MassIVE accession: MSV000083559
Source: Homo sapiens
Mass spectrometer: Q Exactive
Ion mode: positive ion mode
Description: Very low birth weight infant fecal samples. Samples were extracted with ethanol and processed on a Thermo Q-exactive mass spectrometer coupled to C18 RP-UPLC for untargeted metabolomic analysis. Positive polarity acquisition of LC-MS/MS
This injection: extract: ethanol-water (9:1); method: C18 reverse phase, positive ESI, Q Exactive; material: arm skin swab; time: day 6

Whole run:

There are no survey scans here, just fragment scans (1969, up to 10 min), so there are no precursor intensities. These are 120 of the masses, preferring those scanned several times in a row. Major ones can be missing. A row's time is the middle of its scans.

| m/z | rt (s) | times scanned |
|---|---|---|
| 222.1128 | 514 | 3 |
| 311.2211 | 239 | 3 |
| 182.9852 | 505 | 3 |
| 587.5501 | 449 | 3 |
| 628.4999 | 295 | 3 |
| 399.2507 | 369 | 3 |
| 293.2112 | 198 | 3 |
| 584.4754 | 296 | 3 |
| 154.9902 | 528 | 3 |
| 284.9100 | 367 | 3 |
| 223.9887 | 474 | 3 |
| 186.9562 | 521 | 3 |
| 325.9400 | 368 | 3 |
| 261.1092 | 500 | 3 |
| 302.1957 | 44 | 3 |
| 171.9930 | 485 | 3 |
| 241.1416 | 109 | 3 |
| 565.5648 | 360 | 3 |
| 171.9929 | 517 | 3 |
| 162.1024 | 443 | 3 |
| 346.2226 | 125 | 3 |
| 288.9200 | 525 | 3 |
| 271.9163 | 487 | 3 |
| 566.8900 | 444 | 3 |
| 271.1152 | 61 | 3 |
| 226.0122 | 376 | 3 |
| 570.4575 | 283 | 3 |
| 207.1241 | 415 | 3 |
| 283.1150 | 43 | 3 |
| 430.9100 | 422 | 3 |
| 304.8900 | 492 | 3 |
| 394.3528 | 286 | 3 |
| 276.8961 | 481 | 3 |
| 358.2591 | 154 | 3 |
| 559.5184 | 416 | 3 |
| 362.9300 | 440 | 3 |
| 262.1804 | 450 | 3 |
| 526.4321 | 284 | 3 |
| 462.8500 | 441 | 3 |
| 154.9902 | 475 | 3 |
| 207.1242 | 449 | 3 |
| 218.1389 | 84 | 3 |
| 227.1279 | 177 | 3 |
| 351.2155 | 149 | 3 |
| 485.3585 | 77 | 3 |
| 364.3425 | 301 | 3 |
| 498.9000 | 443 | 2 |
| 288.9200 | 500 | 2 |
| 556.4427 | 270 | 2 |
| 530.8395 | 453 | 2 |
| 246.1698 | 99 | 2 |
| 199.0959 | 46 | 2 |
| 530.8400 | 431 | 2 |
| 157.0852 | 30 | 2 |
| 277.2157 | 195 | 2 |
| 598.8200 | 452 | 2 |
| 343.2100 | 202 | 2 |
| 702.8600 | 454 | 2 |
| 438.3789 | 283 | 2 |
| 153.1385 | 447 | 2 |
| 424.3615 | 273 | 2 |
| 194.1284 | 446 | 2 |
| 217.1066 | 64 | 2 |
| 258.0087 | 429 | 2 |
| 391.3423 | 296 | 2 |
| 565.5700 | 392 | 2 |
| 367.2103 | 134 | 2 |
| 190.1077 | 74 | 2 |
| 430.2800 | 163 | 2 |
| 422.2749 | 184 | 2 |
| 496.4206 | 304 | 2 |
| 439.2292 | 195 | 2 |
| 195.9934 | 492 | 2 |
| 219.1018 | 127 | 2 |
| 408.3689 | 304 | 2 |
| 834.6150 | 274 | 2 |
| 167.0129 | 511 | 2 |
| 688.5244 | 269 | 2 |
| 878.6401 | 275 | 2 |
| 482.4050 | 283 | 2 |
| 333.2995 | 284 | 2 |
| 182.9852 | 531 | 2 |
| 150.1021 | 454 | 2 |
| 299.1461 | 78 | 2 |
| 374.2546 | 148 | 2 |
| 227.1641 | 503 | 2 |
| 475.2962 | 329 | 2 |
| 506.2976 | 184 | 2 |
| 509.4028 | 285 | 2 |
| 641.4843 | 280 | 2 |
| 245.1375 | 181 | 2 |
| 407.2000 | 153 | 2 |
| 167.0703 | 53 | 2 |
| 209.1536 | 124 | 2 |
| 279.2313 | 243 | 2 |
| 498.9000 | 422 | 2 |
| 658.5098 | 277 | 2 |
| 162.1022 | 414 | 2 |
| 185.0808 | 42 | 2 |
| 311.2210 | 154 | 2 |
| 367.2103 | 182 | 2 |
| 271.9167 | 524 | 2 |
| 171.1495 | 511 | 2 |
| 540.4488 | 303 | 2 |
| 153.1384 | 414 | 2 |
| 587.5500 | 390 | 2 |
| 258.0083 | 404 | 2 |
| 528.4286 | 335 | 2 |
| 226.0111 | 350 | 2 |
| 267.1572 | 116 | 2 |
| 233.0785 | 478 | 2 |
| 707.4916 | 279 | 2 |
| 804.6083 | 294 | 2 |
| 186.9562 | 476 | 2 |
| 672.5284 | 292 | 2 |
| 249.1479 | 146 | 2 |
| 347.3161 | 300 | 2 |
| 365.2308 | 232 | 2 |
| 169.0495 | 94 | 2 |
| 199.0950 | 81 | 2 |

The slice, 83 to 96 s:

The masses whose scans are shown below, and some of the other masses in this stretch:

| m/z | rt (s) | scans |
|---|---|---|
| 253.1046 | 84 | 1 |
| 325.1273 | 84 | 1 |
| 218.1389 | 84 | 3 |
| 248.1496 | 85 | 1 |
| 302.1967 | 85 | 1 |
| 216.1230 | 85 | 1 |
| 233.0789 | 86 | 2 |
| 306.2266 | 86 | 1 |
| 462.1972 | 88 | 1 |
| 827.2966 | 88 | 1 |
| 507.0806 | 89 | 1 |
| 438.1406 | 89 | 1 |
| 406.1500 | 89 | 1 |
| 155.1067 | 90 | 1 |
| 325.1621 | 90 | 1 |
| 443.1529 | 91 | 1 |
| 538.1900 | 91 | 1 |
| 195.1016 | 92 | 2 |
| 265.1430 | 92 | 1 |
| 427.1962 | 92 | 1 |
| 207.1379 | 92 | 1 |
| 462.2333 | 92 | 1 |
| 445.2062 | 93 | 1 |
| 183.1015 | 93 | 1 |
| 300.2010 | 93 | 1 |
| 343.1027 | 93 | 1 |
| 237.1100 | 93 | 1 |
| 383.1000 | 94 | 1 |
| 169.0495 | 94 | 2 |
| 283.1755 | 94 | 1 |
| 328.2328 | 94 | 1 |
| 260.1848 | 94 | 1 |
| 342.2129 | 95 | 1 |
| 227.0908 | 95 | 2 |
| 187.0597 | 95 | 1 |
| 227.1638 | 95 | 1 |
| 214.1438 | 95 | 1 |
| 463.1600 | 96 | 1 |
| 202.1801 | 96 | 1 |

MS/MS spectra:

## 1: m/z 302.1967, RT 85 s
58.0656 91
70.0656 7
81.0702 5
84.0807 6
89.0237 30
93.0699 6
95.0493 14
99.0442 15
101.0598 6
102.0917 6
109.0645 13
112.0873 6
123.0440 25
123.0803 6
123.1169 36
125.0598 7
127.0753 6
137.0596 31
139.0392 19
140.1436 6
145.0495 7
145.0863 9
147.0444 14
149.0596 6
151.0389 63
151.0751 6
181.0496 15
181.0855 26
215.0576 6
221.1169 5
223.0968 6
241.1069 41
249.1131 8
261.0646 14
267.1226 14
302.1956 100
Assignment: C15H28NO5+; most likely C15H27NO5 as [M+H]+. No structure assigned. This scan alone may not settle the call. Confidence 0.77.
Peak formulas, by exact mass:
  302.1956 = C15H28NO5+ precursor
  221.1169 = C13H17O3+
  151.0751 = C9H11O2+
  151.0389 = C8H7O3+
  149.0596 = C9H9O2+
  147.0444 = C9H7O2+
  145.0863 = C7H13O3+
  145.0495 = C6H9O4+
  140.1436 = C9H18N+
  139.0392 = C7H7O3+
  137.0596 = C8H9O2+
  127.0753 = C7H11O2+
  125.0598 = C7H9O2+
  123.1169 = C9H15+
  123.0803 = C8H11O+
  123.0440 = C7H7O2+
  109.0645 = C7H9O+
  102.0917 = C5H12NO+
  101.0598 = C5H9O2+
  99.0442 = C5H7O2+
  95.0493 = C6H7O+
  93.0699 = C7H9+
  89.0237 = C3H5O3+
  84.0807 = C5H10N+
  81.0702 = C6H9+
  70.0656 = C4H8N+
  58.0656 = C3H8N+

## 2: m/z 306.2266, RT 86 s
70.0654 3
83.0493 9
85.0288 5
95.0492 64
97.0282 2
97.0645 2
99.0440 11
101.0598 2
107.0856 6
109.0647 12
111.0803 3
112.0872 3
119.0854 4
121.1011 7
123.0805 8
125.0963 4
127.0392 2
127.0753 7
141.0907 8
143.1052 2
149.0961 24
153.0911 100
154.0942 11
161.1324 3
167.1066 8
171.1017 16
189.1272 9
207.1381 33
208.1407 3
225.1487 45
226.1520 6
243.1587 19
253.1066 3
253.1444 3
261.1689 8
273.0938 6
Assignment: Tentative composition C15H32NO5+. Confidence 0.69.
Peak formulas, by exact mass:
  261.1689 = C13H25O5+ (loss of C2H7N)
  243.1587 = C13H23O4+
  225.1487 = C13H21O3+
  207.1381 = C13H19O2+
  189.1272 = C13H17O+
  167.1066 = C10H15O2+
  153.0911 = C9H13O2+
  149.0961 = C10H13O+
  141.0907 = C8H13O2+
  127.0753 = C7H11O2+
  123.0805 = C8H11O+
  121.1011 = C9H13+
  109.0647 = C7H9O+
  107.0856 = C8H11+
  99.0440 = C5H7O2+
  95.0492 = C6H7O+
  85.0288 = C4H5O2+
  83.0493 = C5H7O+

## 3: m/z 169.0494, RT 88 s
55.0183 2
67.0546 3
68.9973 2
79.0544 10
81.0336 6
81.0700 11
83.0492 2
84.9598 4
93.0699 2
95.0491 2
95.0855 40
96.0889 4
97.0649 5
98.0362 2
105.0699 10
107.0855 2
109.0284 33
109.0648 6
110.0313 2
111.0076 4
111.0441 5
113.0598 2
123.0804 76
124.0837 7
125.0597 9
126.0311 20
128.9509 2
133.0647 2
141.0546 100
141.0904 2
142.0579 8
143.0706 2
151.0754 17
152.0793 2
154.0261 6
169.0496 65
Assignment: C8H9O4+; most likely C8H8O4 as [M+H]+. No structure assigned. Confidence 0.96.
Peak formulas, by exact mass:
  169.0496 = C8H9O4+ precursor
  141.0546 = C7H9O3+ (loss of CO)
  126.0311 = C6H6O3+•
  125.0597 = C7H9O2+ (loss of CO2)
  111.0441 = C6H7O2+ (loss of C2H2O2)
  109.0284 = C6H5O2+ (loss of C2H4O2)
  97.0649 = C6H9O+ (loss of C2O3)
  81.0700 = C6H9+ (loss of C2O4)
  81.0336 = C5H5O+ (loss of C3H4O3)
  79.0544 = C6H7+ (loss of C2H2O4)
Ranked candidates for C8H8O4 [M+H]+:
  2,6-Dimethoxyquinone, COC1=CC(=O)C=C(OC)C1=O (18%)
  2,5-Dimethoxy-1,4-benzoquinone, COC1=CC(=O)C(OC)=CC1=O (14%)
  4,5-dimethoxycyclohexa-3,5-diene-1,2-dione, COC1=CC(=O)C(=O)C=C1OC (5%)
  3,5-dimethoxycyclohexa-3,5-diene-1,2-dione, COC1=CC(=O)C(=O)C(OC)=C1 (4%)
  none of these (59%)

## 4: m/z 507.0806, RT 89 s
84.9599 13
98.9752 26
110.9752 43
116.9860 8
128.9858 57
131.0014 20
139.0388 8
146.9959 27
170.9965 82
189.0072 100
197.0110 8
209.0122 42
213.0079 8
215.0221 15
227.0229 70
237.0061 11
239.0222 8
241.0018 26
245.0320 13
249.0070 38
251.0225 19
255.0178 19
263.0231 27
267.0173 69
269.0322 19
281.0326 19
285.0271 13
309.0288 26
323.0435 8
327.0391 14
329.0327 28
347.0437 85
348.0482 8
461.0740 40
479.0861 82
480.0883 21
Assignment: Likely metal adduct ion. Confidence 0.75.

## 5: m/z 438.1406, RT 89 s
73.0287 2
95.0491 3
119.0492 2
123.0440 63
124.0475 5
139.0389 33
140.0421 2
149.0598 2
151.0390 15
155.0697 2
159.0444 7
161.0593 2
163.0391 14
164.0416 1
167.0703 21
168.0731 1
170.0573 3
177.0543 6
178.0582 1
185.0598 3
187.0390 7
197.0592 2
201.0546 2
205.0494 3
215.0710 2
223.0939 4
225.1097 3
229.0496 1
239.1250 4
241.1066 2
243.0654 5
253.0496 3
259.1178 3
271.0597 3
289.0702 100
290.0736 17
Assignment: C20H24NO10+; most likely C20H20O10 as [M+NH4]+. No structure assigned. Confidence 0.99. Likely class: Flavonoids.
Peak formulas, by exact mass:
  289.0702 = C15H13O6+
  243.0654 = C14H11O4+
  187.0390 = C11H7O3+
  177.0543 = C10H9O3+
  167.0703 = C9H11O3+
  163.0391 = C9H7O3+
  159.0444 = C10H7O2+
  151.0390 = C8H7O3+
  139.0389 = C7H7O3+
  123.0440 = C7H7O2+

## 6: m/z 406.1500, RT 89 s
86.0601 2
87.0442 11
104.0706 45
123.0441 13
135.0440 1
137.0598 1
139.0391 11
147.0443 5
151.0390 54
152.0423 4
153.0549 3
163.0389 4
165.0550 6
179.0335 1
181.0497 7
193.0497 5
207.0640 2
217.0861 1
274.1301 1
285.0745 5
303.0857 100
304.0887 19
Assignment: C20H24NO8+; most likely C20H23NO8 as [M+H]+. No structure assigned. Confidence 0.95.
Peak formulas, by exact mass:
  303.0857 = C16H15O6+
  285.0745 = C16H13O5+
  193.0497 = C10H9O4+
  181.0497 = C9H9O4+
  165.0550 = C9H9O3+
  163.0389 = C9H7O3+
  151.0390 = C8H7O3+
  147.0443 = C9H7O2+
  139.0391 = C7H7O3+
  123.0441 = C7H7O2+
  104.0706 = C4H10NO2+
  87.0442 = C4H7O2+
Ranked candidates for C20H23NO8 [M+H]+:
  O=C(O)CCCNCc1c(O)cc(O)c2c1OC(c1ccc(O)c(O)c1)C(O)C2 (in silico) (20%)
  none of these (80%)

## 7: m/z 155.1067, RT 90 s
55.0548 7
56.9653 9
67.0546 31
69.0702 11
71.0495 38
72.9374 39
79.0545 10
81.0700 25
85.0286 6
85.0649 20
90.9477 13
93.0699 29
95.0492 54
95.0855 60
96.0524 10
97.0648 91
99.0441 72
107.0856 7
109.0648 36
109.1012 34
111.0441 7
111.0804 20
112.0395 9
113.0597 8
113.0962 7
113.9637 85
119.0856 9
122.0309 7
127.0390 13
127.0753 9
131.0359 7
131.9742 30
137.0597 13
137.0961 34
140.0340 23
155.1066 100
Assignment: C9H15O2+; most likely C9H14O2 as [M+H]+. No structure assigned. Confidence 0.85.
Peak formulas, by exact mass:
  155.1066 = C9H15O2+ precursor
  137.0961 = C9H13O+ (loss of H2O)
  127.0753 = C7H11O2+ (loss of C2H4)
  119.0856 = C9H11+ (loss of 2 H2O)
  113.0962 = C7H13O+ (loss of C2H2O)
  113.0597 = C6H9O2+ (loss of C3H6)
  111.0804 = C7H11O+ (loss of C2H4O)
  111.0441 = C6H7O2+ (loss of C3H8)
  109.1012 = C8H13+ (loss of CH2O2)
  109.0648 = C7H9O+ (loss of C2H6O)
  107.0856 = C8H11+ (loss of CH4O2)
  99.0441 = C5H7O2+ (loss of C4H8)
  97.0648 = C6H9O+ (loss of C3H6O)
  95.0855 = C7H11+ (loss of C2H4O2)
  95.0492 = C6H7O+ (loss of C3H8O)
  93.0699 = C7H9+ (loss of C2H6O2)
  85.0649 = C5H9O+ (loss of C4H6O)
  85.0286 = C4H5O2+ (loss of C5H10)
  81.0700 = C6H9+ (loss of C3H6O2)
  79.0545 = C6H7+ (loss of C3H8O2)
  71.0495 = C4H7O+ (loss of C5H8O)
  69.0702 = C5H9+ (loss of C4H6O2)
  67.0546 = C5H7+ (loss of C4H8O2)
  55.0548 = C4H7+

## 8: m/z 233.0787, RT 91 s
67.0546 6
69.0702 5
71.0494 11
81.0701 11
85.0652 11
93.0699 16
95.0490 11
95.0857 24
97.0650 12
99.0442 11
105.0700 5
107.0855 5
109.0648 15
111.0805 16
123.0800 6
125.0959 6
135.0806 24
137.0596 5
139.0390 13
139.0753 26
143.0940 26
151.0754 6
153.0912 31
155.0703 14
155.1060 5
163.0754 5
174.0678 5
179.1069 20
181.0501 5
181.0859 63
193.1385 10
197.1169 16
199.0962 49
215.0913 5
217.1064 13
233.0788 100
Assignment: Tentative composition C11H14NaO4+. Confidence 0.56.
Peak formulas, by exact mass:
  233.0788 = C11H14NaO4+ precursor
  181.0859 = C10H13O3+ (loss of CHNaO)
  181.0501 = C9H9O4+ (loss of C2H5Na)
  163.0754 = C10H11O2+ (loss of CH3NaO2)
  155.0703 = C8H11O3+ (loss of C3H3NaO)
  153.0912 = C9H13O2+ (loss of C2HNaO2)
  151.0754 = C9H11O2+ (loss of C2H3NaO2)
  139.0753 = C8H11O2+ (loss of C3H3NaO2)
  139.0390 = C7H7O3+ (loss of C4H7NaO)
  137.0596 = C8H9O2+ (loss of C3H5NaO2)
  135.0806 = C9H11O+ (loss of C2H3NaO3)
  125.0959 = C8H13O+
  123.0800 = C8H11O+
  111.0805 = C7H11O+
  109.0648 = C7H9O+
  107.0855 = C8H11+
  105.0700 = C8H9+
  99.0442 = C5H7O2+
  97.0650 = C6H9O+
  95.0857 = C7H11+
  95.0490 = C6H7O+
  93.0699 = C7H9+
  85.0652 = C5H9O+
  81.0701 = C6H9+
  71.0494 = C4H7O+
  69.0702 = C5H9+
  67.0546 = C5H7+

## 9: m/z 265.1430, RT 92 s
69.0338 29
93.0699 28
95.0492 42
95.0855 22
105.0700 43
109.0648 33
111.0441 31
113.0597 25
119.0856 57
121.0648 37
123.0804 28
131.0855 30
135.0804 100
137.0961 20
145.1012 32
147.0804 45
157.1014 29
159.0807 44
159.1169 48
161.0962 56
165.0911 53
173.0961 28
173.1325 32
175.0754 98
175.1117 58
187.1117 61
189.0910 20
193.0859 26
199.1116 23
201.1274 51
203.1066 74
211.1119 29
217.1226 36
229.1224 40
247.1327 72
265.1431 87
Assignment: Composition C15H21O4+; not identified further. Confidence 1.00.
Peak formulas, by exact mass:
  265.1431 = C15H21O4+ precursor
  247.1327 = C15H19O3+ (loss of H2O)
  229.1224 = C15H17O2+ (loss of 2 H2O)
  217.1226 = C14H17O2+ (loss of CH4O2)
  211.1119 = C15H15O+ (loss of 3 H2O)
  203.1066 = C13H15O2+ (loss of C2H6O2)
  201.1274 = C14H17O+ (loss of CH2O2 + H2O)
  199.1116 = C14H15O+
  193.0859 = C11H13O3+ (loss of C4H8O)
  189.0910 = C12H13O2+ (loss of C3H8O2)
  187.1117 = C13H15O+ (loss of C2H6O3)
  175.1117 = C12H15O+ (loss of C3H6O3)
  175.0754 = C11H11O2+ (loss of C4H10O2)
  173.1325 = C13H17+ (loss of C2H4O4)
  173.0961 = C12H13O+ (loss of C3H8O3)
  165.0911 = C10H13O2+
  161.0962 = C11H13O+
  159.1169 = C12H15+
  159.0807 = C11H11O+
  157.1014 = C12H13+
  147.0804 = C10H11O+
  145.1012 = C11H13+
  137.0961 = C9H13O+
  135.0804 = C9H11O+
  131.0855 = C10H11+
  123.0804 = C8H11O+
  121.0648 = C8H9O+
  119.0856 = C9H11+
  113.0597 = C6H9O2+
  111.0441 = C6H7O2+
  109.0648 = C7H9O+
  105.0700 = C8H9+
  95.0855 = C7H11+
  95.0492 = C6H7O+
  93.0699 = C7H9+
  69.0338 = C4H5O+

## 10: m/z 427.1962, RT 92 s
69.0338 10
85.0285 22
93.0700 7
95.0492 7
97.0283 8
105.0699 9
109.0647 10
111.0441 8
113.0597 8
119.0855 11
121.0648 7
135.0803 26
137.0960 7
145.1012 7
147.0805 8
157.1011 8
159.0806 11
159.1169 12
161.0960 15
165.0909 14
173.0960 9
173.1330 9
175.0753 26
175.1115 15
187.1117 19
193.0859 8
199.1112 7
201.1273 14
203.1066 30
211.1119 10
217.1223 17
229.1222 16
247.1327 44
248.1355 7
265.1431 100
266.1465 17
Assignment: C21H31O9+; most likely C21H30O9 as [M+H]+. No structure assigned. Confidence 0.95.
Peak formulas, by exact mass:
  265.1431 = C15H21O4+
  247.1327 = C15H19O3+
  229.1222 = C15H17O2+
  217.1223 = C14H17O2+
  211.1119 = C15H15O+
  203.1066 = C13H15O2+
  201.1273 = C14H17O+
  199.1112 = C14H15O+
  193.0859 = C11H13O3+
  187.1117 = C13H15O+
  175.1115 = C12H15O+
  175.0753 = C11H11O2+
  173.1330 = C13H17+
  173.0960 = C12H13O+
  165.0909 = C10H13O2+
  161.0960 = C11H13O+
  159.1169 = C12H15+
  159.0806 = C11H11O+
  157.1011 = C12H13+
  147.0805 = C10H11O+
  145.1012 = C11H13+
  137.0960 = C9H13O+
  135.0803 = C9H11O+
  121.0648 = C8H9O+
  119.0855 = C9H11+
  113.0597 = C6H9O2+
  111.0441 = C6H7O2+
  109.0647 = C7H9O+
  105.0699 = C8H9+
  97.0283 = C5H5O2+
  95.0492 = C6H7O+
  93.0700 = C7H9+
  85.0285 = C4H5O2+
  69.0338 = C4H5O+

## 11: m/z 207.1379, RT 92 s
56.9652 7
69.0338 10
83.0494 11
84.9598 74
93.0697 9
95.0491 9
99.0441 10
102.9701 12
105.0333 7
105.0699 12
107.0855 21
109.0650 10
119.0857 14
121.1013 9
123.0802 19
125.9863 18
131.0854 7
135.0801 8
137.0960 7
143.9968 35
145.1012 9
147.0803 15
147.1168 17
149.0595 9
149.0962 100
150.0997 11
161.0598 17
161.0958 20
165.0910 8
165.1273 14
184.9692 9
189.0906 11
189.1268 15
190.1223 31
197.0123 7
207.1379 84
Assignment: Composition C13H19O2+; not identified further. Confidence 1.00.
Peak formulas, by exact mass:
  207.1379 = C13H19O2+ precursor
  189.1268 = C13H17O+ (loss of H2O)
  165.1273 = C11H17O+ (loss of C2H2O)
  165.0910 = C10H13O2+ (loss of C3H6)
  161.0958 = C11H13O+ (loss of C2H6O)
  149.0962 = C10H13O+ (loss of C3H6O)
  149.0595 = C9H9O2+ (loss of C4H10)
  147.1168 = C11H15+ (loss of C2H4O2)
  147.0803 = C10H11O+ (loss of C3H8O)
  145.1012 = C11H13+ (loss of C2H6O2)
  137.0960 = C9H13O+ (loss of C4H6O)
  135.0801 = C9H11O+ (loss of C4H8O)
  131.0854 = C10H11+ (loss of C3H8O2)
  123.0802 = C8H11O+ (loss of C5H8O)
  121.1013 = C9H13+ (loss of C4H6O2)
  119.0857 = C9H11+ (loss of C4H8O2)
  109.0650 = C7H9O+ (loss of C6H10O)
  107.0855 = C8H11+
  105.0699 = C8H9+
  105.0333 = C7H5O+
  99.0441 = C5H7O2+
  95.0491 = C6H7O+
  93.0697 = C7H9+
  83.0494 = C5H7O+
  69.0338 = C4H5O+

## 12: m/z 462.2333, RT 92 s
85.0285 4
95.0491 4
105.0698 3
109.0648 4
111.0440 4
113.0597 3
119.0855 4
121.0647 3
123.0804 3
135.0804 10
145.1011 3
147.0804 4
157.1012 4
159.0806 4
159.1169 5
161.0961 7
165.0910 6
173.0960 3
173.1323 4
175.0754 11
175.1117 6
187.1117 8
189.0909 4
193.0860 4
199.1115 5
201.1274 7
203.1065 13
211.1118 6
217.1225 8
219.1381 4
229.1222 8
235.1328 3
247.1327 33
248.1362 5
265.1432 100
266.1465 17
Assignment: C21H36NO10+; most likely C21H32O10 as [M+NH4]+. No structure assigned. Confidence 0.99. Likely class: Prenol lipids.
Peak formulas, by exact mass:
  265.1432 = C15H21O4+
  247.1327 = C15H19O3+
  229.1222 = C15H17O2+
  217.1225 = C14H17O2+
  211.1118 = C15H15O+
  203.1065 = C13H15O2+
  201.1274 = C14H17O+
  199.1115 = C14H15O+
  193.0860 = C11H13O3+
  187.1117 = C13H15O+
  175.1117 = C12H15O+
  175.0754 = C11H11O2+
  173.1323 = C13H17+
  165.0910 = C10H13O2+
  161.0961 = C11H13O+
  159.1169 = C12H15+
  135.0804 = C9H11O+
  119.0855 = C9H11+
  109.0648 = C7H9O+
  95.0491 = C6H7O+
  85.0285 = C4H5O2+
Ranked candidates for C21H32O10 [M+NH4]+:
  dihydrophaseic acid 4-O-glucoside, CC(C=CC1(O)C2(C)COC1(C)CC(OC1OC(CO)C(O)C(O)C1O)C2)=CC(=O)O (28%)
  CC1C2(OC3OC(CO)C(O)C(O)C3O)CC34CC(=O)OC3(CC(O)C4C)C1(C)CO2 (5%)
  none of these (67%)

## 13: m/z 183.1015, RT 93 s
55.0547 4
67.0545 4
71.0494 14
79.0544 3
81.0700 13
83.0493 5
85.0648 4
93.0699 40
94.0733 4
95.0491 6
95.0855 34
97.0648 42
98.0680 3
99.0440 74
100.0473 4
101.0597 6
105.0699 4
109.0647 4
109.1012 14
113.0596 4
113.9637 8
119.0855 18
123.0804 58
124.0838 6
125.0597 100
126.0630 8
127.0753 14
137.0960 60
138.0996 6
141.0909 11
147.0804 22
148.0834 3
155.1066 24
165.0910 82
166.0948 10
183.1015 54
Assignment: Composition C10H15O3+; not identified further. Confidence 1.00.
Peak formulas, by exact mass:
  183.1015 = C10H15O3+ precursor
  165.0910 = C10H13O2+ (loss of H2O)
  155.1066 = C9H15O2+ (loss of CO)
  147.0804 = C10H11O+ (loss of 2 H2O)
  141.0909 = C8H13O2+ (loss of C2H2O)
  137.0960 = C9H13O+ (loss of CH2O2)
  127.0753 = C7H11O2+ (loss of C3H4O)
  125.0597 = C7H9O2+ (loss of C3H6O)
  123.0804 = C8H11O+ (loss of C2H4O2)
  119.0855 = C9H11+ (loss of CH2O2 + H2O)
  109.1012 = C8H13+ (loss of C2H2O3)
  109.0647 = C7H9O+ (loss of C3H6O2)
  105.0699 = C8H9+ (loss of C2H6O3)
  101.0597 = C5H9O2+ (loss of C5H6O)
  99.0440 = C5H7O2+ (loss of C5H8O)
  97.0648 = C6H9O+ (loss of C4H6O2)
  95.0855 = C7H11+ (loss of C3H4O3)
  95.0491 = C6H7O+ (loss of C4H8O2)
  93.0699 = C7H9+ (loss of C3H6O3)
  83.0493 = C5H7O+
  81.0700 = C6H9+
  71.0494 = C4H7O+
  67.0545 = C5H7+

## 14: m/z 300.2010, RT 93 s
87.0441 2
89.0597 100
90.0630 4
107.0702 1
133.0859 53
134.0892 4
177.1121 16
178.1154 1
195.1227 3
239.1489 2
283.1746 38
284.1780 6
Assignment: C12H26O7, seen as [M+NH4]+; assigned to Hexaethylene glycol, OCCOCCOCCOCCOCCOCCO. Confidence 0.94.
Peak formulas, by exact mass:
  283.1746 = C12H27O7+ (loss of NH3)
  133.0859 = C6H13O3+
  89.0597 = C4H9O2+
Ranked candidates for C12H26O7 [M+NH4]+:
  Hexaethylene glycol, OCCOCCOCCOCCOCCOCCO (94%)
  none of these (6%)

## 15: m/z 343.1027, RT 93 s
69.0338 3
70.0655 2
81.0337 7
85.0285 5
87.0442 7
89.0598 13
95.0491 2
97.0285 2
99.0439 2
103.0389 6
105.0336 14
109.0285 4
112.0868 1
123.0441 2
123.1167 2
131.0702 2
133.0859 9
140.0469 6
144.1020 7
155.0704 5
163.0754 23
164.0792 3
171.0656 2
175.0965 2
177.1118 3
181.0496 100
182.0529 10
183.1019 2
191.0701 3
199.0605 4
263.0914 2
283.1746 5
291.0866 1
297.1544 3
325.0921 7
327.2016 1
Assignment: [M+H-H2O]+ of C15H20O10; a weak lead is COc1cc(C(=O)OCC2OC(O)C(O)C(O)C2O)cc(OC)c1O or something close to it. Confidence 0.55. Likely class: Tannins.
Peak formulas, by exact mass:
  325.0921 = C15H17O8+ (loss of H2O)
  199.0605 = C9H11O5+
  181.0496 = C9H9O4+
  163.0754 = C10H11O2+
  155.0704 = C8H11O3+
  133.0859 = C6H13O3+
  109.0285 = C6H5O2+
  105.0336 = C7H5O+
  103.0389 = C4H7O3+
  89.0598 = C4H9O2+
  87.0442 = C4H7O2+
  85.0285 = C4H5O2+
  81.0337 = C5H5O+

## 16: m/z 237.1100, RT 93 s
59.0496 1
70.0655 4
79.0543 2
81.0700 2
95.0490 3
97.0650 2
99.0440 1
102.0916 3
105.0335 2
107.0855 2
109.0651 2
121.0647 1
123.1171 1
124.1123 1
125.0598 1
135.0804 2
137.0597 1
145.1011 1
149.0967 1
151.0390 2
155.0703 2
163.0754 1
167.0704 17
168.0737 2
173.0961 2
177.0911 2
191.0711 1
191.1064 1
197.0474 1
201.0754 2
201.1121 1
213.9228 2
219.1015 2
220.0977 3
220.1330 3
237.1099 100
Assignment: By mass alone: 125.0598 C7H9O2+, 123.1171 C9H15+, 109.0651 C7H9O+, 107.0855 C8H11+, 102.0916 C5H12NO+, 97.0650 C6H9O+, 81.0700 C6H9+, 79.0543 C6H7+, 70.0655 C4H8N+, 59.0496 C3H7O+. No formula scored well. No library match.

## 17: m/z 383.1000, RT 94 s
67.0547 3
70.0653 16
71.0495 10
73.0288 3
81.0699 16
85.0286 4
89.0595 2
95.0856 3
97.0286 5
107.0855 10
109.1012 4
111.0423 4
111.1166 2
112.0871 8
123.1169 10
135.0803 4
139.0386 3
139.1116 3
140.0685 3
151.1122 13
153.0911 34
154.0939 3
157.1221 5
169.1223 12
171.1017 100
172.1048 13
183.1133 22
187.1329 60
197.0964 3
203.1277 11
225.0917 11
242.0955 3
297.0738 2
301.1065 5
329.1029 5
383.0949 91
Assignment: By mass alone: 151.1122 C10H15O+, 123.1169 C9H15+, 107.0855 C8H11+, 81.0699 C6H9+, 71.0495 C4H7O+, 70.0653 C4H8N+. No formula scored well. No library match.

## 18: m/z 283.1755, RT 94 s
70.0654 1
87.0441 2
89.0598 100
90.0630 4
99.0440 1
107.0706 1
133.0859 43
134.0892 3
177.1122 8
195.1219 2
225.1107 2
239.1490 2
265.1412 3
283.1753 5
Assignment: Appears at about the same time as scan 14, and together they fit one molecule, C12H26O7, as [M+NH4]+ there and [M+H]+ here. Level 2: Hexaethylene glycol | C12H26O7 | [M+H]+ | OCCOCCOCCOCCOCCOCCO. Belongs to Organic oxygen compounds > Organooxygen compounds.
Peak formulas, by exact mass:
  283.1753 = C12H27O7+ precursor
  239.1490 = C10H23O6+ (loss of C2H4O)
  195.1219 = C8H19O5+ (loss of C4H8O2)
  177.1122 = C8H17O4+
  133.0859 = C6H13O3+
  89.0598 = C4H9O2+
  87.0441 = C4H7O2+

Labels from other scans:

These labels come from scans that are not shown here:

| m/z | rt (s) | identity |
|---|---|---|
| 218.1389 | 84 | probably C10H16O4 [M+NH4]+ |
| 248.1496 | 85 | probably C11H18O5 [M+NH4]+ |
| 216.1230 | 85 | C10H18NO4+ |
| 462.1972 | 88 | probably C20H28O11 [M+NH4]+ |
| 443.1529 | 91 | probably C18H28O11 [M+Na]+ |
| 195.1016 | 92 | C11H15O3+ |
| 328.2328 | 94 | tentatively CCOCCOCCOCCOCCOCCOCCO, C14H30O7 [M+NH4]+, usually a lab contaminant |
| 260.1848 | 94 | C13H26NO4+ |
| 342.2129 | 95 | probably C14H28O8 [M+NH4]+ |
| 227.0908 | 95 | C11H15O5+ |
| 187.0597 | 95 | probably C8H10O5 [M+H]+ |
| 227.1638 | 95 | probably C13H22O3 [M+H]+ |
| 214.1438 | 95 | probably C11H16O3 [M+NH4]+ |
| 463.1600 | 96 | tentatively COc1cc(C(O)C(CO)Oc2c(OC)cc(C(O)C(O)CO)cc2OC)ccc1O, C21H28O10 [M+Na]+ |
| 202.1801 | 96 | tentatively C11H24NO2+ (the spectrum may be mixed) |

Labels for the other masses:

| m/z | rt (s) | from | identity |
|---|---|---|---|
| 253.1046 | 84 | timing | probably [M+Na]+ of the molecule that gives 248.1496 (C11H18O5) |
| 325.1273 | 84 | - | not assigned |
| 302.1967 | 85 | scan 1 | probably C15H27NO5 [M+H]+ |
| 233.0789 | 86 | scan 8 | tentatively C11H14NaO4+ |
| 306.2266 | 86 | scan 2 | tentatively C15H32NO5+ |
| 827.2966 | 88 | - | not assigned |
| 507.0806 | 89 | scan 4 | probably a metal adduct ion |
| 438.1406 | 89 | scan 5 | probably C20H20O10 [M+NH4]+ |
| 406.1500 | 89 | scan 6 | probably C20H23NO8 [M+H]+ |
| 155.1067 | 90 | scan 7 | probably C9H14O2 [M+H]+ |
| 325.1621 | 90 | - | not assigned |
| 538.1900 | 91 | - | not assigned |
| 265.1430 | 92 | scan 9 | C15H21O4+ |
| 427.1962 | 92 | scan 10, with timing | probably [M+H-H2O]+ of the molecule that gives 462.2333 (C21H32O10) |
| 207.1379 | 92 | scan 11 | C13H19O2+ |
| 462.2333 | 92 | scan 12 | probably C21H32O10 [M+NH4]+ |
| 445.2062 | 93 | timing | probably [M+H]+ of the molecule that gives 462.2333 (C21H32O10) |
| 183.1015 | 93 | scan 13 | C10H15O3+ |
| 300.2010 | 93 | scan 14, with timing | probably [M+NH4]+ of the molecule that gives 283.1755 (putatively Hexaethylene glycol), usually a lab contaminant |
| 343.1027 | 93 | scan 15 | tentatively COc1cc(C(=O)OCC2OC(O)C(O)C(O)C2O)cc(OC)c1O or an isomer, C15H20O10 [M+H-H2O]+ |
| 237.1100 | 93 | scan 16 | not assigned |
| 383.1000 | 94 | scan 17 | not assigned |
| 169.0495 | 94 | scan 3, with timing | probably [M+H-H2O]+ of the molecule that gives 187.0597 (C8H10O5) |
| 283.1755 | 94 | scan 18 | putatively Hexaethylene glycol, C12H26O7 [M+H]+, usually a lab contaminant |

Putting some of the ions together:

- At 85 s, 2 masses probably come from one molecule, C11H18O5: 248.1496 [M+NH4]+ and 253.1046 [M+Na]+.
- At 92 s, 3 masses probably come from one molecule, C21H32O10: 462.2333 [M+NH4]+, 445.2062 [M+H]+ and 427.1962 [M+H-H2O]+.
- At 94 s, 2 masses probably come from one molecule, putatively Hexaethylene glycol (C12H26O7), usually a lab contaminant: 283.1755 [M+H]+ and 300.2010 [M+NH4]+.
- At 95 s, 2 masses probably come from one molecule, C8H10O5: 187.0597 [M+H]+ and 169.0495 [M+H-H2O]+.